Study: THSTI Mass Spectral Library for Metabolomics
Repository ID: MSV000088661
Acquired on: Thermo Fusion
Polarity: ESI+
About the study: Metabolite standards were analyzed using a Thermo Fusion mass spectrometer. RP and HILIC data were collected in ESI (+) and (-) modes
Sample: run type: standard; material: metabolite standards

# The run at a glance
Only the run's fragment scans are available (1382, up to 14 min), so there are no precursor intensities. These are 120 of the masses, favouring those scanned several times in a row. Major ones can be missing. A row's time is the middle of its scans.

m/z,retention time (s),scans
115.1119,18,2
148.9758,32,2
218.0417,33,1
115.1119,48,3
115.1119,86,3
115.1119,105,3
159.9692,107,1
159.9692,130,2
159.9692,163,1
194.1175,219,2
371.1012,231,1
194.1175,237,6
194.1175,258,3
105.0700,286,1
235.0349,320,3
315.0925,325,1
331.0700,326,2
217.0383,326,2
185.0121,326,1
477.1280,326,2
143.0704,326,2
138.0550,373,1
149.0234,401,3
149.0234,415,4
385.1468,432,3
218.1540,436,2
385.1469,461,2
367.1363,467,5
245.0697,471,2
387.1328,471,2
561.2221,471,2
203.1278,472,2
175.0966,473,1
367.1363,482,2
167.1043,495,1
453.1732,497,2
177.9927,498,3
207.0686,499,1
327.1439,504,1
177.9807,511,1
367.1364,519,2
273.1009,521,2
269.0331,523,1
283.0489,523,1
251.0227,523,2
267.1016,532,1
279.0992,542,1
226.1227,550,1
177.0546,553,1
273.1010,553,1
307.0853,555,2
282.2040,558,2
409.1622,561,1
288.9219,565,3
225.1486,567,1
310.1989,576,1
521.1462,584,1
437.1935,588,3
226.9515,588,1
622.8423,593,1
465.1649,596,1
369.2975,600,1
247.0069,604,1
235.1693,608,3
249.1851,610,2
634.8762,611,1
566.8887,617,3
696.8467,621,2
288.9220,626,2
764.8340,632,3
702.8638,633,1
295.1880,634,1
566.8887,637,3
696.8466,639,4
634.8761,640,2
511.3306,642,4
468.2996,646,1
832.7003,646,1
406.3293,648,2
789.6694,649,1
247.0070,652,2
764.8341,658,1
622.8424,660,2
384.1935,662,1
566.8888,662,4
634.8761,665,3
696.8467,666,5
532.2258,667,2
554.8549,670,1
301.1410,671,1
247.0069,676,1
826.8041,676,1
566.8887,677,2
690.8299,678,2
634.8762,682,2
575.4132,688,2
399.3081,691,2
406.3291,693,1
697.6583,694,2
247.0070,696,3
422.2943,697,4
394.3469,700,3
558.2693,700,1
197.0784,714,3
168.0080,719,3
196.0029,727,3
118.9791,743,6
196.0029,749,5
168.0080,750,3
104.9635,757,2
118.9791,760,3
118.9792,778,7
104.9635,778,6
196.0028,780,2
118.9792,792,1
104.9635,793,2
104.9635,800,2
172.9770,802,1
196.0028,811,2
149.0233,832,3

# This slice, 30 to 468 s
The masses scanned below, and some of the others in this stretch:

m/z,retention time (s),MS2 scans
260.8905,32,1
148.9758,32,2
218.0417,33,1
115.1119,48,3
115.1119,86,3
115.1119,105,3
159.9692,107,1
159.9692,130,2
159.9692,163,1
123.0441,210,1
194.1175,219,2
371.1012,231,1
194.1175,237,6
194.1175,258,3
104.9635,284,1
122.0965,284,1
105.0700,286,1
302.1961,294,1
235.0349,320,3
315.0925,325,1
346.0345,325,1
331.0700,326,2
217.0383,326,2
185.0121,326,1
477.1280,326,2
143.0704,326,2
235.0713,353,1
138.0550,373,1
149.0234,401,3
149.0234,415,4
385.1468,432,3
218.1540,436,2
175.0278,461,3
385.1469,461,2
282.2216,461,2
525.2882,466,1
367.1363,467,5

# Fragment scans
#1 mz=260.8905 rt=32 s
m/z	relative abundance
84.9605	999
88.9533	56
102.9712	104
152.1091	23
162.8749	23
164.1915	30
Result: Likely inorganic or metal-containing ion. (p = 0.65)

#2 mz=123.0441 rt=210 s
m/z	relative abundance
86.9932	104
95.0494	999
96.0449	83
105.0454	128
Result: Likely formula C7H6O2 ([M+H]+, ion C7H7O2+). (p = 0.95).
Annotated peaks:
- 95.0494 = C6H7O+ loss of CO

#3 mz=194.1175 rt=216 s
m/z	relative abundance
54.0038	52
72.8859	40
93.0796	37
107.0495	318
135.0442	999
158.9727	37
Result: The ion is C11H16NO2+. (p = 0.98).
Annotated peaks:
- 107.0495 = C7H7O+ loss of C4H9NO
- 135.0442 = C8H7O2+ loss of C3H9N

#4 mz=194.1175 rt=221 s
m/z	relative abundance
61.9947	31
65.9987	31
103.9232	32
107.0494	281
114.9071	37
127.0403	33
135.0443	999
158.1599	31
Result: The ion is C11H16NO2+. (p = 0.98).
Annotated peaks:
- 107.0494 = C7H7O+ loss of C4H9NO
- 135.0443 = C8H7O2+ loss of C3H9N

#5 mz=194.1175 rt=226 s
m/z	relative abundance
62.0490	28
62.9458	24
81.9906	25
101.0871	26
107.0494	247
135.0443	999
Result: The ion is C11H16NO2+. (p = 0.98).
Annotated peaks:
- 107.0494 = C7H7O+ loss of C4H9NO
- 135.0443 = C8H7O2+ loss of C3H9N

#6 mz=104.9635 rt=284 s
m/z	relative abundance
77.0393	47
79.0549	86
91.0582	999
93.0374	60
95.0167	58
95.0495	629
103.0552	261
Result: No annotation.

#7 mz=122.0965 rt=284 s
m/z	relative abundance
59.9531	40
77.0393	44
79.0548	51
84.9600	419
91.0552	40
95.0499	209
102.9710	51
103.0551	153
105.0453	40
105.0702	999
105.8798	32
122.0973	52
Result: The ion is C8H12N+. (p = 1.00).
Annotated peaks:
- 77.0393 = C6H5+ loss of C2H7N
- 79.0548 = C6H7+ loss of C2H5N
- 91.0552 = C7H7+ loss of CH5N
- 105.0702 = C8H9+ loss of NH3
- 122.0973 = precursor

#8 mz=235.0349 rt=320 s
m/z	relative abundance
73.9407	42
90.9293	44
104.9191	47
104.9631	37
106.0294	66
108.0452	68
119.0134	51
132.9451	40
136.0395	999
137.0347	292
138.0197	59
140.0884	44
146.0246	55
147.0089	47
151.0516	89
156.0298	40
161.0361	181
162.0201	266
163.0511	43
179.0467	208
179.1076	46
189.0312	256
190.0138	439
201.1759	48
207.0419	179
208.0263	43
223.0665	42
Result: Likely formula C10H6N2O5 ([M+H]+, ion C10H7N2O5+). (p = 0.93).
Annotated peaks:
- 106.0294 = C6H4NO+ loss of C4H3NO4
- 136.0395 = C7H6NO2+ loss of C3HNO3
- 137.0347 = C6H5N2O2+ loss of C4H2O3
- 138.0197 = C6H4NO3+ loss of C4H3NO2
- 151.0516 = C7H7N2O2+ loss of C3O3
- 161.0361 = C8H5N2O2+ loss of C2H2O3
- 163.0511 = C8H7N2O2+ loss of C2O3
- 179.0467 = C8H7N2O3+ loss of C2O2
- 189.0312 = C9H5N2O3+ loss of CH2O2
- 207.0419 = C9H7N2O4+ loss of CO
- 208.0263 = C9H6NO5+ loss of HCN

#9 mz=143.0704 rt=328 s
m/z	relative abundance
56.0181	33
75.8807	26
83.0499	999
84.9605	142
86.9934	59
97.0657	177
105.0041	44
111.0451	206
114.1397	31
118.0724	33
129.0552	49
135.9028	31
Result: Likely formula C7H10O3 ([M+H]+, ion C7H11O3+). (p = 0.70).
Annotated peaks:
- 83.0499 = C5H7O+ loss of C2H4O2
- 97.0657 = C6H9O+ loss of CH2O2
- 111.0451 = C6H7O2+ loss of CH4O
- 129.0552 = C6H9O3+ loss of CH2
Structure candidates for C7H10O3 [M+H]+, most likely first:
- 2-methoxy-3,4-dimethyl-2H-furan-5-one, COC1OC(=O)C(C)=C1C (0.12)
- mesifurane, COC1=C(C)OC(C)C1=O (0.06)
- other (0.82)

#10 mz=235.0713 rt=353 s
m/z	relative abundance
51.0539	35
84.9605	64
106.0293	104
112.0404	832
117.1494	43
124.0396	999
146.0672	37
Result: The ion is C11H11N2O4+. (p = 0.92).
Annotated peaks:
- 106.0293 = C6H4NO+ loss of C5H7NO3
- 112.0404 = C5H6NO2+ loss of C6H5NO2
- 124.0396 = C6H6NO2+ loss of C5H5NO2

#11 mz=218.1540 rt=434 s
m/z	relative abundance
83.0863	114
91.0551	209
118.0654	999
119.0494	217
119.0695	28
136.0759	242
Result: Likely formula C14H19NO ([M+H]+, ion C14H20NO+). (p = 0.87).
Annotated peaks:
- 83.0863 = C6H11+ loss of C8H9NO
- 91.0551 = C7H7+ loss of C7H13NO
- 118.0654 = C8H8N+ loss of C6H12O
- 119.0494 = C8H7O+ loss of C6H13N
- 136.0759 = C8H10NO+ loss of C6H10
Structure candidates for C14H19NO [M+H]+, most likely first:
- 2-(cyclohexylamino)-1-phenylethanone, O=C(CNC1CCCCC1)c1ccccc1 (0.35)
- other (0.65)

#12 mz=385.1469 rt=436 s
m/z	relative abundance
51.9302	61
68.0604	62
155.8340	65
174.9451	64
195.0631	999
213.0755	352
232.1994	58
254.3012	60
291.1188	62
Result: Ion formula probably C16H26NaO9+. (p = 0.68).
Annotated peaks:
- 195.0631 = C8H12NaO4+ loss of C8H14O5
- 213.0755 = C8H14NaO5+ loss of C8H12O4

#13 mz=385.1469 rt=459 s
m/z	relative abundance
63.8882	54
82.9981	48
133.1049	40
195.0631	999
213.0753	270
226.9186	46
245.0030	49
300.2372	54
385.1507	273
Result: Ion formula probably C16H26NaO9+. (p = 0.81).
Annotated peaks:
- 195.0631 = C8H12NaO4+ loss of C8H14O5
- 213.0753 = C8H14NaO5+ loss of C8H12O4
- 385.1507 = precursor

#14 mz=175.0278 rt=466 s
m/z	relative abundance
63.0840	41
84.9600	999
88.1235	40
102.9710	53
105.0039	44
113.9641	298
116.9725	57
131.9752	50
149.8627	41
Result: Likely inorganic or metal-containing ion. (p = 0.80)

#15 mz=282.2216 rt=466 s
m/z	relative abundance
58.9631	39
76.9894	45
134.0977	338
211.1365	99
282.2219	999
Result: Likely formula C20H27N ([M+H]+, ion C20H28N+). (p = 0.90).
Annotated peaks:
- 134.0977 = C9H12N+ loss of C11H16
- 211.1365 = C15H17N+•
- 282.2219 = precursor

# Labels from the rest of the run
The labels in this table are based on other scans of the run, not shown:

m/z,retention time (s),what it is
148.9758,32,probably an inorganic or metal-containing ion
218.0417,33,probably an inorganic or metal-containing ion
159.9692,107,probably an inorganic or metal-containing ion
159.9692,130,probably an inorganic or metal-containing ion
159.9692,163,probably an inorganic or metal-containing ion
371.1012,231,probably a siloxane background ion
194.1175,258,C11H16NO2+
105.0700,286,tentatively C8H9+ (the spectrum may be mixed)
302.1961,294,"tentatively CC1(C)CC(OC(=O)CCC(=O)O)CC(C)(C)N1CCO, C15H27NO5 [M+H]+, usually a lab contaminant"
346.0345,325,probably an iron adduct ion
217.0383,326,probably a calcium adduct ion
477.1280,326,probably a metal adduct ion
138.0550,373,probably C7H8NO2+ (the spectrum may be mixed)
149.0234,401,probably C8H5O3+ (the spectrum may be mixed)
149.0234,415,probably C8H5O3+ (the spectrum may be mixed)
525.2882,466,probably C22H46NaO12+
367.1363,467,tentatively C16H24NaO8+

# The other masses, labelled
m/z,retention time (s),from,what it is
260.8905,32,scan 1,probably an inorganic or metal-containing ion
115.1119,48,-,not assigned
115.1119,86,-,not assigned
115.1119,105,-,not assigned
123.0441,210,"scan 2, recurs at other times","probably C7H6O2 [M+H]+ (perhaps background, or a peak's tail)"
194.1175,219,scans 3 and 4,C11H16NO2+
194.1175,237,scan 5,C11H16NO2+
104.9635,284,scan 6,not assigned
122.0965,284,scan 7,C8H12N+
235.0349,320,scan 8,probably C10H6N2O5 [M+H]+
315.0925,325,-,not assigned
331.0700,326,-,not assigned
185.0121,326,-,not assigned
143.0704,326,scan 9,probably C7H10O3 [M+H]+
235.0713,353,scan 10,C11H11N2O4+
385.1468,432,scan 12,tentatively C16H26NaO9+
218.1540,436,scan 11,probably C14H19NO [M+H]+
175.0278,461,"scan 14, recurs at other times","probably an inorganic or metal-containing ion (perhaps background, or a peak's tail)"
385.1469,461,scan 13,tentatively C16H26NaO9+
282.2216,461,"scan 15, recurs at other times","probably C20H27N [M+H]+ (perhaps background, or a peak's tail)"